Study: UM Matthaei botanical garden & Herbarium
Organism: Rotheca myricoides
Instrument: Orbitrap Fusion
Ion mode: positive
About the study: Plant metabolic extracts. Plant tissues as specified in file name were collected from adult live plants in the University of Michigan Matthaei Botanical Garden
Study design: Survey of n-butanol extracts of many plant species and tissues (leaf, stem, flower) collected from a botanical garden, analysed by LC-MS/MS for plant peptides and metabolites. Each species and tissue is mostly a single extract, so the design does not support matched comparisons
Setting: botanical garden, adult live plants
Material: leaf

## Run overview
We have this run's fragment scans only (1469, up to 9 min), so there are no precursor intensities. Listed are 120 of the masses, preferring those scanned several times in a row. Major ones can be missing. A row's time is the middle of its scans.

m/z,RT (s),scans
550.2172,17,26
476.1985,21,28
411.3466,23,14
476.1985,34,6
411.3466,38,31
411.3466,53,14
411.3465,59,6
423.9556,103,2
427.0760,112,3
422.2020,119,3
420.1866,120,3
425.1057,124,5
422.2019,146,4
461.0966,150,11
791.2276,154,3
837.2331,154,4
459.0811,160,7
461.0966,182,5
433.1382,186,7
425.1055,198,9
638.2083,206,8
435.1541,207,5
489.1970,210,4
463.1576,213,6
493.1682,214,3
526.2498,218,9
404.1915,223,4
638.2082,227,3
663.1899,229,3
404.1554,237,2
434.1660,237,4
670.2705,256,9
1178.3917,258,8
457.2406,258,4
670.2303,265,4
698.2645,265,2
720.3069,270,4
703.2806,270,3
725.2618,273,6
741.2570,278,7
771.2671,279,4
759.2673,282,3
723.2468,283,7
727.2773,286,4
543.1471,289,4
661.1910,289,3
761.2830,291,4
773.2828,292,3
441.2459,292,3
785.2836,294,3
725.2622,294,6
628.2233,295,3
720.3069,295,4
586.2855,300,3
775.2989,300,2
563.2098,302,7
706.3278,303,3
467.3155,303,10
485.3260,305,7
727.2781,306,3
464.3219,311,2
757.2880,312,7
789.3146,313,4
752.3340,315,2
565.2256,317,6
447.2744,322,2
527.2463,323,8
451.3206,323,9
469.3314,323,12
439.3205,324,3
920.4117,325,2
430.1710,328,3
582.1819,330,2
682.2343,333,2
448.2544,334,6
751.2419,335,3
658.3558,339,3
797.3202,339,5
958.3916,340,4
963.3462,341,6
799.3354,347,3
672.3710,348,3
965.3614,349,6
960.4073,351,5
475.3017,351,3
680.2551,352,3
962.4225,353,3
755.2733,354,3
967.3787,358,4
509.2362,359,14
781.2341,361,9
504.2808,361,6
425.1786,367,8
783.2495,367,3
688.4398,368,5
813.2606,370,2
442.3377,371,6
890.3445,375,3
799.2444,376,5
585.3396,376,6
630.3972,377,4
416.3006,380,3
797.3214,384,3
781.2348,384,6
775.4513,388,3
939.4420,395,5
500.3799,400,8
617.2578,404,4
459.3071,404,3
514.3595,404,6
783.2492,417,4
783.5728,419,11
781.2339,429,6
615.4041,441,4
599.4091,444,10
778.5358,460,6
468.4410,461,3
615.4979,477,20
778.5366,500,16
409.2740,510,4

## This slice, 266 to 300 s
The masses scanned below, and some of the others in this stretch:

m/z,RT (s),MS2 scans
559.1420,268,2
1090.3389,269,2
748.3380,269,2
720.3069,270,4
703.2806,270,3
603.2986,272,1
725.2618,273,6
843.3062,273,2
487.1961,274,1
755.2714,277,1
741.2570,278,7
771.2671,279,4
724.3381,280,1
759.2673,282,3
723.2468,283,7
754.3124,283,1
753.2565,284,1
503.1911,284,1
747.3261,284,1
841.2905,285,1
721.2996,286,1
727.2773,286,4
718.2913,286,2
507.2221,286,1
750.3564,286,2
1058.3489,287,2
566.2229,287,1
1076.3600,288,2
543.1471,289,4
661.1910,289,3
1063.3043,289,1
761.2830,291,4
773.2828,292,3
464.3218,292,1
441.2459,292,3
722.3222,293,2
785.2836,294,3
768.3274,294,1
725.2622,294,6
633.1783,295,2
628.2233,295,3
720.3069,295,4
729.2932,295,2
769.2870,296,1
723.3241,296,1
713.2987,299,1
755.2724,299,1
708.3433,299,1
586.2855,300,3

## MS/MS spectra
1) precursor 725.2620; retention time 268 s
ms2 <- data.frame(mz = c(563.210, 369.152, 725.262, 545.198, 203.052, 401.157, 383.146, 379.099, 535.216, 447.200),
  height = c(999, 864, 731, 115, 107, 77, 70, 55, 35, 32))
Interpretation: Likely formula C32H46O17 ([M+Na]+, ion C32H46NaO17+).
Fragment ions: m/z 203.052 C6H12NaO6+; m/z 369.152 C16H26NaO8+; m/z 379.099 C16H20NaO9+; m/z 383.146 C20H24NaO6+; m/z 401.157 C20H26NaO7+; m/z 545.198 C26H34NaO11+; m/z 563.210 C26H36NaO12+; m/z 725.262 C32H46NaO17+ (precursor)

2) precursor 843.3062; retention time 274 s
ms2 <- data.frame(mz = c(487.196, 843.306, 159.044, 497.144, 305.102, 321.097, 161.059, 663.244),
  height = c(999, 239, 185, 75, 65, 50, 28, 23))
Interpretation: Likely formula C41H48N4O14 ([M+Na]+, ion C41H48N4NaO14+). This ion alone may not settle the call.
Fragment ions: m/z 159.044 C10H7O2+; m/z 843.306 C41H48N4NaO14+ (precursor)

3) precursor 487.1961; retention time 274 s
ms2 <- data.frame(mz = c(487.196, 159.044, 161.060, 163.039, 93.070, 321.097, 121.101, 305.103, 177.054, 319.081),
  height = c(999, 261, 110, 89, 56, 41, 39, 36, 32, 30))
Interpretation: Tentative composition C26H31O9+.
Fragment ions: m/z 93.070 C7H9+; m/z 121.101 C9H13+; m/z 159.044 C10H7O2+; m/z 161.060 C10H9O2+; m/z 163.039 C9H7O3+; m/z 177.054 C10H9O3+; m/z 305.103 C16H17O6+; m/z 319.081 C16H15O7+; m/z 321.097 C16H17O7+; m/z 487.196 C26H31O9+ (precursor)

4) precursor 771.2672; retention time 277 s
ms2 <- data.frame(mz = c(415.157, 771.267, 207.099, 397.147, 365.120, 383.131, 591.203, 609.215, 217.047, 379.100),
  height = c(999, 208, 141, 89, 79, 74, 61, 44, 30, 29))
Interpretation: Tentative composition C33H48NaO19+.
Fragment ions: m/z 207.099 C10H16NaO3+; m/z 365.120 C16H22NaO8+; m/z 383.131 C16H24NaO9+; m/z 397.147 C17H26NaO9+; m/z 415.157 C17H28NaO10+; m/z 591.203 C27H36NaO13+; m/z 609.215 C27H38NaO14+; m/z 771.267 C33H48NaO19+ (precursor)

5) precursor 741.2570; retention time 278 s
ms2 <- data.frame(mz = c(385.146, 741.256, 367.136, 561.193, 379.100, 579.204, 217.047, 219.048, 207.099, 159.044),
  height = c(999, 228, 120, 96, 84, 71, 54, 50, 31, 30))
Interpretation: Likely formula C32H46O18 ([M+Na]+, ion C32H46NaO18+).
Fragment ions: m/z 217.047 C10H10NaO4+; m/z 219.048 C6H12NaO7+; m/z 367.136 C16H24NaO8+; m/z 379.100 C16H20NaO9+; m/z 385.146 C16H26NaO9+; m/z 561.193 C26H34NaO12+; m/z 579.204 C26H36NaO13+; m/z 741.256 C32H46NaO18+ (precursor)

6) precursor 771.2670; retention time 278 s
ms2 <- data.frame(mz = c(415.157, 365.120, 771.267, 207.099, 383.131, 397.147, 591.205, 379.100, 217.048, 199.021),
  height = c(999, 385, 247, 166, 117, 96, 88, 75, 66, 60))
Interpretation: Tentative composition C33H48NaO19+.
Fragment ions: m/z 199.021 C6H8NaO6+; m/z 207.099 C10H16NaO3+; m/z 217.048 C10H10NaO4+; m/z 365.120 C16H22NaO8+; m/z 379.100 C16H20NaO9+; m/z 383.131 C16H24NaO9+; m/z 397.147 C17H26NaO9+; m/z 415.157 C17H28NaO10+; m/z 591.205 C27H36NaO13+; m/z 771.267 C33H48NaO19+ (precursor)

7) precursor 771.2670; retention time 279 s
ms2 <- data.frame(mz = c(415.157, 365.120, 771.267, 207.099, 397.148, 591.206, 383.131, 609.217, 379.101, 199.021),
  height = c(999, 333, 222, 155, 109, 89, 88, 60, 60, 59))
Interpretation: Tentative composition C33H48NaO19+.
Fragment ions: m/z 199.021 C6H8NaO6+; m/z 207.099 C10H16NaO3+; m/z 365.120 C16H22NaO8+; m/z 383.131 C16H24NaO9+; m/z 397.148 C17H26NaO9+; m/z 415.157 C17H28NaO10+; m/z 591.206 C27H36NaO13+; m/z 609.217 C27H38NaO14+; m/z 771.267 C33H48NaO19+ (precursor)

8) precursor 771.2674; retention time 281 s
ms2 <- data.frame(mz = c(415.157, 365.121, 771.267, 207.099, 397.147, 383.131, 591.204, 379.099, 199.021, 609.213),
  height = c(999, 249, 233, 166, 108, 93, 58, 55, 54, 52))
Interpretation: Tentative composition C33H48NaO19+.
Fragment ions: m/z 199.021 C6H8NaO6+; m/z 207.099 C10H16NaO3+; m/z 365.121 C16H22NaO8+; m/z 383.131 C16H24NaO9+; m/z 397.147 C17H26NaO9+; m/z 415.157 C17H28NaO10+; m/z 591.204 C27H36NaO13+; m/z 609.213 C27H38NaO14+; m/z 771.267 C33H48NaO19+ (precursor)

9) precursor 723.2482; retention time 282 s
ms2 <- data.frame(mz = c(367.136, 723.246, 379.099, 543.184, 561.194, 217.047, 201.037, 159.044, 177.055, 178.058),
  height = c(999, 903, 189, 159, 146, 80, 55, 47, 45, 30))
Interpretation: Likely formula C32H44O17 ([M+Na]+, ion C32H44NaO17+). Class: Prenol lipids.
Fragment ions: m/z 159.044 C10H7O2+; m/z 177.055 C10H9O3+; m/z 201.037 C6H10NaO6+; m/z 217.047 C10H10NaO4+; m/z 367.136 C16H24NaO8+; m/z 379.099 C16H20NaO9+; m/z 543.184 C26H32NaO11+; m/z 561.194 C26H34NaO12+; m/z 723.246 C32H44NaO17+ (precursor)

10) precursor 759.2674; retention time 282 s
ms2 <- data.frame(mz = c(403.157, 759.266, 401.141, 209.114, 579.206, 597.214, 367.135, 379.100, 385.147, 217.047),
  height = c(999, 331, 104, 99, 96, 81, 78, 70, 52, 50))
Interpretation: Tentative composition C32H48NaO19+. This ion alone may not settle the call.
Fragment ions: m/z 209.114 C10H18NaO3+; m/z 217.047 C10H10NaO4+; m/z 379.100 C16H20NaO9+; m/z 385.147 C16H26NaO9+; m/z 401.141 C16H26NaO10+; m/z 403.157 C16H28NaO10+; m/z 579.206 C26H36NaO13+; m/z 597.214 C26H38NaO14+; m/z 759.266 C32H48NaO19+ (precursor)

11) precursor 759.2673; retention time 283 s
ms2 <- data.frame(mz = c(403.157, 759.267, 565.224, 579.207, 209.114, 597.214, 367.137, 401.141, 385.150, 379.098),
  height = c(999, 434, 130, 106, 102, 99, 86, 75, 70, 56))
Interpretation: Tentative composition C32H48NaO19+. This ion alone may not settle the call.
Fragment ions: m/z 209.114 C10H18NaO3+; m/z 367.137 C16H24NaO8+; m/z 379.098 C25H15O4+; m/z 385.150 C18H25O9+; m/z 401.141 C16H26NaO10+; m/z 403.157 C16H28NaO10+; m/z 565.224 C26H38NaO12+; m/z 579.207 C26H36NaO13+; m/z 597.214 C26H38NaO14+; m/z 759.267 C32H48NaO19+ (precursor)

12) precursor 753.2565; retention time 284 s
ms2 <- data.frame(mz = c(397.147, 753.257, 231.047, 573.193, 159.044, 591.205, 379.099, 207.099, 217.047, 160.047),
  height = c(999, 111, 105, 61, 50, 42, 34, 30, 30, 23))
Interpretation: Likely formula C33H46O18 ([M+Na]+, ion C33H46NaO18+). Class: Prenol lipids.
Fragment ions: m/z 159.044 C10H7O2+; m/z 231.047 C7H12NaO7+; m/z 397.147 C17H26NaO9+; m/z 573.193 C27H34NaO12+; m/z 591.205 C27H36NaO13+; m/z 753.257 C33H46NaO18+ (precursor)

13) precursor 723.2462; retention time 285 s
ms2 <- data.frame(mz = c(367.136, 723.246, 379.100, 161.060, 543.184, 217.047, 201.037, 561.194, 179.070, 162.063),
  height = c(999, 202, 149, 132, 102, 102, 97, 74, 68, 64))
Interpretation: Likely formula C32H44O17 ([M+Na]+, ion C32H44NaO17+). Class: Prenol lipids.
Fragment ions: m/z 161.060 C10H9O2+; m/z 179.070 C10H11O3+; m/z 201.037 C6H10NaO6+; m/z 217.047 C10H10NaO4+; m/z 367.136 C16H24NaO8+; m/z 379.100 C16H20NaO9+; m/z 543.184 C26H32NaO11+; m/z 561.194 C26H34NaO12+; m/z 723.246 C32H44NaO17+ (precursor)

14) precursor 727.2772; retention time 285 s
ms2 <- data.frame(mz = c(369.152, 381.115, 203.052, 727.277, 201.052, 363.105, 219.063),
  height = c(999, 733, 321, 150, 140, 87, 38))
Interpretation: Likely formula C32H48O17 ([M+Na]+, ion C32H48NaO17+). Class: Prenol lipids.
Fragment ions: m/z 201.052 C10H10NaO3+; m/z 203.052 C6H12NaO6+; m/z 363.105 C16H20NaO8+; m/z 369.152 C16H26NaO8+; m/z 381.115 C16H22NaO9+; m/z 727.277 C32H48NaO17+ (precursor)

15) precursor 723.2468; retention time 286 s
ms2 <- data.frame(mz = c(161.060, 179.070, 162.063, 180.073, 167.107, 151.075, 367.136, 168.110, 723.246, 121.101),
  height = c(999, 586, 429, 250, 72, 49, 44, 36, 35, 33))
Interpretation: Likely formula C32H44O17 ([M+Na]+, ion C32H44NaO17+). A better scan would help confirm this.
Fragment ions: m/z 151.075 C9H11O2+; m/z 161.060 C10H9O2+; m/z 167.107 C10H15O2+; m/z 179.070 C10H11O3+; m/z 367.136 C16H24NaO8+; m/z 723.246 C32H44NaO17+ (precursor)

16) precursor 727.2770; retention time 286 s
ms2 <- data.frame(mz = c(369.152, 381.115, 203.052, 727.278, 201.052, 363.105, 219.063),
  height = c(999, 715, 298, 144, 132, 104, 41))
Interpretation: Likely formula C32H48O17 ([M+Na]+, ion C32H48NaO17+). Class: Prenol lipids.
Fragment ions: m/z 201.052 C10H10NaO3+; m/z 203.052 C6H12NaO6+; m/z 219.063 C10H12NaO4+; m/z 363.105 C16H20NaO8+; m/z 369.152 C16H26NaO8+; m/z 381.115 C16H22NaO9+; m/z 727.278 C32H48NaO17+ (precursor)

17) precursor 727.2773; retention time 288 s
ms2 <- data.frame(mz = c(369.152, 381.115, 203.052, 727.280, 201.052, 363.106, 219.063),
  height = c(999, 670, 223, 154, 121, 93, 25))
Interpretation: Likely formula C32H48O17 ([M+Na]+, ion C32H48NaO17+). Class: Prenol lipids.
Fragment ions: m/z 201.052 C10H10NaO3+; m/z 203.052 C6H12NaO6+; m/z 369.152 C16H26NaO8+; m/z 381.115 C16H22NaO9+; m/z 727.280 C32H48NaO17+ (precursor)

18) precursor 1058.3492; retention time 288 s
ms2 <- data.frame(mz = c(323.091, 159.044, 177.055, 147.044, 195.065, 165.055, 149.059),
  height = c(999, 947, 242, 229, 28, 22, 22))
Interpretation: Tentatively C=C1C(OC(=O)C=Cc2ccc(O)cc2)CC2(O)C(C=O)=COC(OC3OC(CO)C(O)C(O)C3O)C12 or a related isomer (C25H28O12, [2M+NH4]+). This ion alone may not settle the call.
Fragment ions: m/z 147.044 C9H7O2+; m/z 159.044 C10H7O2+; m/z 177.055 C10H9O3+; m/z 323.091 C19H15O5+

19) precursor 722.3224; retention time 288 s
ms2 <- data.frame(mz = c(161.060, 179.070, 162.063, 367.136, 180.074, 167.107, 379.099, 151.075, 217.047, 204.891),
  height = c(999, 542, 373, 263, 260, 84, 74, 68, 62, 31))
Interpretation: Tentative composition C32H52NO17+.
Fragment ions: m/z 151.075 C9H11O2+; m/z 161.060 C10H9O2+; m/z 167.107 C10H15O2+; m/z 179.070 C10H11O3+; m/z 367.136 C28H17N+•

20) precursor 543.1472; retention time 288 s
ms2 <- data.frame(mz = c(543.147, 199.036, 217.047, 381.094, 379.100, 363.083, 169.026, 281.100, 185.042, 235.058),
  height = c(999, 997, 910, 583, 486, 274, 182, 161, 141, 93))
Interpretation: Tentatively C=C1C(OC(=O)C=Cc2ccc(O)cc2)CC2(O)C(C=O)=COC(OC3OC(CO)C(O)C(O)C3O)C12 or a related isomer (C25H28O12, [M+Na]+).
Fragment ions: m/z 169.026 C9H6NaO2+; m/z 185.042 C6H10NaO5+; m/z 199.036 C10H8NaO3+; m/z 217.047 C10H10NaO4+; m/z 235.058 C10H12NaO5+; m/z 281.100 C12H18NaO6+; m/z 363.083 C19H16NaO6+; m/z 379.100 C16H20NaO9+; m/z 381.094 C19H18NaO7+; m/z 543.147 C25H28NaO12+ (precursor)
Ranked candidates for C25H28O12 [M+Na]+: C=C1C(OC(=O)C=Cc2ccc(O)cc2)CC2(O)C(C=O)=COC(OC3OC(CO)C(O)C(O)C3O)C12 (32%); O=C(C=Cc1ccc(O)cc1)OCC1=CCC2C(C(=O)O)=COC(OC3OC(CO)C(O)C(O)C3O)C12 (6%); other (62%)

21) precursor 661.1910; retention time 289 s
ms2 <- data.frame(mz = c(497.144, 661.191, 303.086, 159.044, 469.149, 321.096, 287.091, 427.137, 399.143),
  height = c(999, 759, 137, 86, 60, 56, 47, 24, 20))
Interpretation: Tentative formulas, best first: C35H33O13+, score 0.70. The first would be C35H32O13 as [M+H]+. Under C35H33O13+: fragment formulas: 497.144 C26H25O10+, 469.149 C25H25O9+, 321.096 C16H17O7+, 303.086 C16H15O6+, 287.091 C16H15O5+, 159.044 C10H7O2+. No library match.

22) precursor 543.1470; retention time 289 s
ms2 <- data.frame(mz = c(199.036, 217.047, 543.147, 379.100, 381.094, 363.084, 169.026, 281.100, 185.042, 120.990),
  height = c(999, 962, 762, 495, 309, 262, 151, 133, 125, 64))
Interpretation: Tentatively C=C1C(OC(=O)C=Cc2ccc(O)cc2)CC2(O)C(C=O)=COC(OC3OC(CO)C(O)C(O)C3O)C12 or a related isomer (C25H28O12, [M+Na]+).
Fragment ions: m/z 120.990 C4H2NaO3+; m/z 169.026 C9H6NaO2+; m/z 185.042 C6H10NaO5+; m/z 199.036 C10H8NaO3+; m/z 217.047 C10H10NaO4+; m/z 281.100 C12H18NaO6+; m/z 363.084 C19H16NaO6+; m/z 379.100 C16H20NaO9+; m/z 381.094 C19H18NaO7+; m/z 543.147 C25H28NaO12+ (precursor)
Ranked candidates for C25H28O12 [M+Na]+: C=C1C(OC(=O)C=Cc2ccc(O)cc2)CC2(O)C(C=O)=COC(OC3OC(CO)C(O)C(O)C3O)C12 (32%); O=C(C=Cc1ccc(O)cc1)OCC1=CCC2C(C(=O)O)=COC(OC3OC(CO)C(O)C(O)C3O)C12 (6%); other (62%)

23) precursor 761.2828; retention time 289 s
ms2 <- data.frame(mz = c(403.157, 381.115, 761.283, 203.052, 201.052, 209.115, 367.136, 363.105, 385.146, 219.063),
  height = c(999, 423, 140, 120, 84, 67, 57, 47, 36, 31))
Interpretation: Likely formula C32H50O19 ([M+Na]+, ion C32H50NaO19+).
Fragment ions: m/z 201.052 C10H10NaO3+; m/z 203.052 C6H12NaO6+; m/z 209.115 C10H18NaO3+; m/z 363.105 C16H20NaO8+; m/z 367.136 C16H24NaO8+; m/z 381.115 C16H22NaO9+; m/z 403.157 C16H28NaO10+; m/z 761.283 C32H50NaO19+ (precursor)

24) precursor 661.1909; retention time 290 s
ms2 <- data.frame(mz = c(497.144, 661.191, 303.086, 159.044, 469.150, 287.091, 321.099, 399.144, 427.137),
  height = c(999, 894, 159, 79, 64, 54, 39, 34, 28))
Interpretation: Tentative formulas, best first: C35H33O13+, score 0.74. The first would be C35H32O13 as [M+H]+. Under C35H33O13+: peaks explained: 497.144 C26H25O10+, 469.150 C25H25O9+, 303.086 C16H15O6+, 287.091 C16H15O5+, 159.044 C10H7O2+. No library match.

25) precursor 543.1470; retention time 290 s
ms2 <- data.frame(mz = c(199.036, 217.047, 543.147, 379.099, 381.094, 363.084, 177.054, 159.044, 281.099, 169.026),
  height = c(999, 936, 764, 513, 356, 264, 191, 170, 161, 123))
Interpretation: Tentatively C=C1C(OC(=O)C=Cc2ccc(O)cc2)CC2(O)C(C=O)=COC(OC3OC(CO)C(O)C(O)C3O)C12 or a related isomer (C25H28O12, [M+Na]+).
Fragment ions: m/z 159.044 C10H7O2+; m/z 169.026 C9H6NaO2+; m/z 177.054 C10H9O3+; m/z 199.036 C10H8NaO3+; m/z 217.047 C10H10NaO4+; m/z 281.099 C12H18NaO6+; m/z 363.084 C19H16NaO6+; m/z 379.099 C16H20NaO9+; m/z 381.094 C19H18NaO7+; m/z 543.147 C25H28NaO12+ (precursor)
Ranked candidates for C25H28O12 [M+Na]+: C=C1C(OC(=O)C=Cc2ccc(O)cc2)CC2(O)C(C=O)=COC(OC3OC(CO)C(O)C(O)C3O)C12 (32%); O=C(C=Cc1ccc(O)cc1)OCC1=CCC2C(C(=O)O)=COC(OC3OC(CO)C(O)C(O)C3O)C12 (6%); other (62%)

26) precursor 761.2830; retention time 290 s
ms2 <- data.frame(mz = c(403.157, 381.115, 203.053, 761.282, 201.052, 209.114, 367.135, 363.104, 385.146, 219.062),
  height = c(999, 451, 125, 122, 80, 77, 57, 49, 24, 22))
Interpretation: Likely formula C32H50O19 ([M+Na]+, ion C32H50NaO19+).
Fragment ions: m/z 201.052 C10H10NaO3+; m/z 203.053 C6H12NaO6+; m/z 209.114 C10H18NaO3+; m/z 367.135 C16H24NaO8+; m/z 381.115 C16H22NaO9+; m/z 403.157 C16H28NaO10+; m/z 761.282 C32H50NaO19+ (precursor)

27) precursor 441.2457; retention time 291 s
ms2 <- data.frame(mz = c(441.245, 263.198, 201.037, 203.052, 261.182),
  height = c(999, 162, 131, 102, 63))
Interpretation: Likely formula C21H38O8 ([M+Na]+, ion C21H38NaO8+).
Fragment ions: m/z 201.037 C6H10NaO6+; m/z 203.052 C6H12NaO6+; m/z 261.182 C15H26NaO2+; m/z 263.198 C15H28NaO2+; m/z 441.245 C21H38NaO8+ (precursor)

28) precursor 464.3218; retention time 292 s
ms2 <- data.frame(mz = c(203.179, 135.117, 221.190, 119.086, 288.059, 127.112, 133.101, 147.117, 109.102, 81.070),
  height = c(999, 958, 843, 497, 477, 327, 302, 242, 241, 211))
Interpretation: Likely formula C23H42O8 ([M+NH4]+, ion C23H46NO8+).
Fragment ions: m/z 81.070 C6H9+; m/z 109.102 C8H13+; m/z 119.086 C9H11+; m/z 127.112 C8H15O+; m/z 133.101 C10H13+; m/z 135.117 C10H15+; m/z 147.117 C11H15+; m/z 203.179 C15H23+; m/z 221.190 C15H25O+

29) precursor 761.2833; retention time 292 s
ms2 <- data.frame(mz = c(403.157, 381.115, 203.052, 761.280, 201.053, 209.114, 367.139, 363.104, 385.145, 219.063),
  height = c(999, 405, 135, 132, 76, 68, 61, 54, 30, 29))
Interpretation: Likely formula C32H50O19 ([M+Na]+, ion C32H50NaO19+).
Fragment ions: m/z 201.053 C10H10NaO3+; m/z 203.052 C6H12NaO6+; m/z 209.114 C10H18NaO3+; m/z 381.115 C16H22NaO9+; m/z 403.157 C16H28NaO10+; m/z 761.280 C32H50NaO19+ (precursor)

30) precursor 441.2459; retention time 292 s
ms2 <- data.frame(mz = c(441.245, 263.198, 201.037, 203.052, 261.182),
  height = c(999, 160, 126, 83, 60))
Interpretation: Likely formula C21H38O8 ([M+Na]+, ion C21H38NaO8+).
Fragment ions: m/z 201.037 C6H10NaO6+; m/z 203.052 C6H12NaO6+; m/z 261.182 C15H26NaO2+; m/z 263.198 C15H28NaO2+; m/z 441.245 C21H38NaO8+ (precursor)

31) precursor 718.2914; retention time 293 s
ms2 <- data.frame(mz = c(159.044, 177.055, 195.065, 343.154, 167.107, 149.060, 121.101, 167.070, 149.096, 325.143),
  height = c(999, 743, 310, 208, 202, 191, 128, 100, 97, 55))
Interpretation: Appears at about the same time as scan 9, and together they fit one molecule, C32H44O17, as [M+Na]+ there and [M+NH4]+ here. The ion is then C32H48NO17+.
Fragment ions: m/z 121.101 C9H13+; m/z 149.060 C9H9O2+; m/z 149.096 C10H13O+; m/z 159.044 C10H7O2+; m/z 167.070 C9H11O3+; m/z 167.107 C10H15O2+; m/z 177.055 C10H9O3+; m/z 195.065 C10H11O4+; m/z 325.143 C20H21O4+; m/z 343.154 C20H23O5+

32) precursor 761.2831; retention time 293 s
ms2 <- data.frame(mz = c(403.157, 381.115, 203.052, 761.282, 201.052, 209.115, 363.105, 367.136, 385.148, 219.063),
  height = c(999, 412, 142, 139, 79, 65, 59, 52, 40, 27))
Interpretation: Likely formula C32H50O19 ([M+Na]+, ion C32H50NaO19+).
Fragment ions: m/z 201.052 C10H10NaO3+; m/z 203.052 C6H12NaO6+; m/z 209.115 C10H18NaO3+; m/z 363.105 C16H20NaO8+; m/z 367.136 C16H24NaO8+; m/z 381.115 C16H22NaO9+; m/z 385.148 C16H26NaO9+; m/z 403.157 C16H28NaO10+; m/z 761.282 C32H50NaO19+ (precursor)

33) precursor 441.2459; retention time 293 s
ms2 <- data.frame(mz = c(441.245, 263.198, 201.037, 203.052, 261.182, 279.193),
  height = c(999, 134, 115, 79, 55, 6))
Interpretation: Likely formula C21H38O8 ([M+Na]+, ion C21H38NaO8+).
Fragment ions: m/z 201.037 C6H10NaO6+; m/z 203.052 C6H12NaO6+; m/z 261.182 C15H26NaO2+; m/z 263.198 C15H28NaO2+; m/z 279.193 C15H28NaO3+; m/z 441.245 C21H38NaO8+ (precursor)

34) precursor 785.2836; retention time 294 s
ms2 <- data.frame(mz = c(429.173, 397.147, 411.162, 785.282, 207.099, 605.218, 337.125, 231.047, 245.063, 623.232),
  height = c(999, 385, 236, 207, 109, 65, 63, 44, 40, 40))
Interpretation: Tentative composition C34H50NaO19+.
Fragment ions: m/z 207.099 C10H16NaO3+; m/z 231.047 C7H12NaO7+; m/z 245.063 C8H14NaO7+; m/z 337.125 C15H22NaO7+; m/z 397.147 C17H26NaO9+; m/z 411.162 C18H28NaO9+; m/z 429.173 C18H30NaO10+; m/z 605.218 C28H38NaO13+; m/z 623.232 C28H40NaO14+; m/z 785.282 C34H50NaO19+ (precursor)

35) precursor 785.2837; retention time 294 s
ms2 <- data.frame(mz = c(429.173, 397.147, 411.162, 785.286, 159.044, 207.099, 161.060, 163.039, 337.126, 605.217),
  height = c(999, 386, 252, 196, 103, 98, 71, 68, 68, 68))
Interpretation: Tentative composition C34H50NaO19+.
Fragment ions: m/z 159.044 C10H7O2+; m/z 161.060 C10H9O2+; m/z 163.039 C9H7O3+; m/z 207.099 C10H16NaO3+; m/z 337.126 C15H22NaO7+; m/z 397.147 C17H26NaO9+; m/z 411.162 C18H28NaO9+; m/z 429.173 C18H30NaO10+; m/z 785.286 C34H50NaO19+ (precursor)

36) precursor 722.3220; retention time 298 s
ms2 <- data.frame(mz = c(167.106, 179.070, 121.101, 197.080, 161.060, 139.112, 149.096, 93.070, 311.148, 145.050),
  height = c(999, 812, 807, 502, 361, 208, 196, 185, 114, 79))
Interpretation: Likely formula C32H48O17 ([M+NH4]+, ion C32H52NO17+).
Fragment ions: m/z 93.070 C7H9+; m/z 121.101 C9H13+; m/z 139.112 C9H15O+; m/z 145.050 C6H9O4+; m/z 149.096 C10H13O+; m/z 161.060 C10H9O2+; m/z 167.106 C10H15O2+; m/z 179.070 C10H11O3+; m/z 197.080 C10H13O4+; m/z 311.148 C16H23O6+

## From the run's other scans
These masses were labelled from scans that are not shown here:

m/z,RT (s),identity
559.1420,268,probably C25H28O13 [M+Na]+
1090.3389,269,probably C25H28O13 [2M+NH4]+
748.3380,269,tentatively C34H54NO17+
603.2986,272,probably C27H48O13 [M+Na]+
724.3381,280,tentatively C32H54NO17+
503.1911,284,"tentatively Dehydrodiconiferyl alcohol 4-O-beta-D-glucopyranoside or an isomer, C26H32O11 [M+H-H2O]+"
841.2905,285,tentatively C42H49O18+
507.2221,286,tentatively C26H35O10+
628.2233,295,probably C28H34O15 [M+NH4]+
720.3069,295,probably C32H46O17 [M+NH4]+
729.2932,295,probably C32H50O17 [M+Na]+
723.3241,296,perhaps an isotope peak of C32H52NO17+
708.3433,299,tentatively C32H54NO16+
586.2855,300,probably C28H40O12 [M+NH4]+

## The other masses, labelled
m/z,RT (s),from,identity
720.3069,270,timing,probably [M+NH4]+ of the molecule that gives 725.2618 (C32H46O17)
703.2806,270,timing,probably [M+H]+ of the molecule that gives 725.2618 (C32H46O17)
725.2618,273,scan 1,probably C32H46O17 [M+Na]+
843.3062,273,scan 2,probably C41H48N4O14 [M+Na]+
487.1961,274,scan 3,tentatively C26H31O9+
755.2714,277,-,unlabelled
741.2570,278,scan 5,probably C32H46O18 [M+Na]+
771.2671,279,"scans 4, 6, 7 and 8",tentatively C33H48NaO19+
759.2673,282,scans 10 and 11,tentatively C32H48NaO19+
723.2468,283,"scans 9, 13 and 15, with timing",probably [M+Na]+ of the molecule that gives 718.2913 (C32H44O17)
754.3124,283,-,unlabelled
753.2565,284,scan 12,probably C33H46O18 [M+Na]+
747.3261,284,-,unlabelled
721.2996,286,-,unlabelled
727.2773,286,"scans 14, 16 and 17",probably C32H48O17 [M+Na]+
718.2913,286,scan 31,probably C32H44O17 [M+NH4]+
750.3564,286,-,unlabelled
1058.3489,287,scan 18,"tentatively C=C1C(OC(=O)C=Cc2ccc(O)cc2)CC2(O)C(C=O)=COC(OC3OC(CO)C(O)C(O)C3O)C12 or an isomer, C25H28O12 [2M+NH4]+"
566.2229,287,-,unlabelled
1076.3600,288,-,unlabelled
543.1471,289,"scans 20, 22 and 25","tentatively C=C1C(OC(=O)C=Cc2ccc(O)cc2)CC2(O)C(C=O)=COC(OC3OC(CO)C(O)C(O)C3O)C12 or an isomer, C25H28O12 [M+Na]+"
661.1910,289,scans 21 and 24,unlabelled
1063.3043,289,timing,probably [2M+Na]+ of the molecule that gives 543.1471 (C25H28O12)
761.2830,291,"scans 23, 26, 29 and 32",probably C32H50O19 [M+Na]+
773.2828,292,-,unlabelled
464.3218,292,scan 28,probably C23H42O8 [M+NH4]+
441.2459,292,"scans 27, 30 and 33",probably C21H38O8 [M+Na]+
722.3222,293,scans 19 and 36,probably C32H48O17 [M+NH4]+
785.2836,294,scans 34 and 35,tentatively C34H50NaO19+
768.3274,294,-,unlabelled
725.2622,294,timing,probably [M+Na]+ of the molecule that gives 720.3069 (C32H46O17)
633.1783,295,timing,probably [M+Na]+ of the molecule that gives 628.2233 (C28H34O15)
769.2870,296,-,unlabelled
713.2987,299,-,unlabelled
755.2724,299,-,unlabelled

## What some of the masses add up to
- At 273 s, 3 masses probably come from one molecule, C32H46O17: 725.2618 [M+Na]+, 703.2806 [M+H]+ and 720.3069 [M+NH4]+.
- At 286 s, 2 masses probably come from one molecule, C32H44O17: 718.2913 [M+NH4]+ and 723.2468 [M+Na]+.
- At 289 s, 2 masses probably come from one molecule, tentatively C=C1C(OC(=O)C=Cc2ccc(O)cc2)CC2(O)C(C=O)=COC(OC3OC(CO)C(O)C(O)C3O)C12 or an isomer (C25H28O12): 543.1471 [M+Na]+ and 1063.3043 [2M+Na]+.
- At 295 s, 2 masses probably come from one molecule, C28H34O15: 628.2233 [M+NH4]+ and 633.1783 [M+Na]+.
- At 295 s, 2 masses probably come from one molecule, C32H46O17: 720.3069 [M+NH4]+ and 725.2622 [M+Na]+.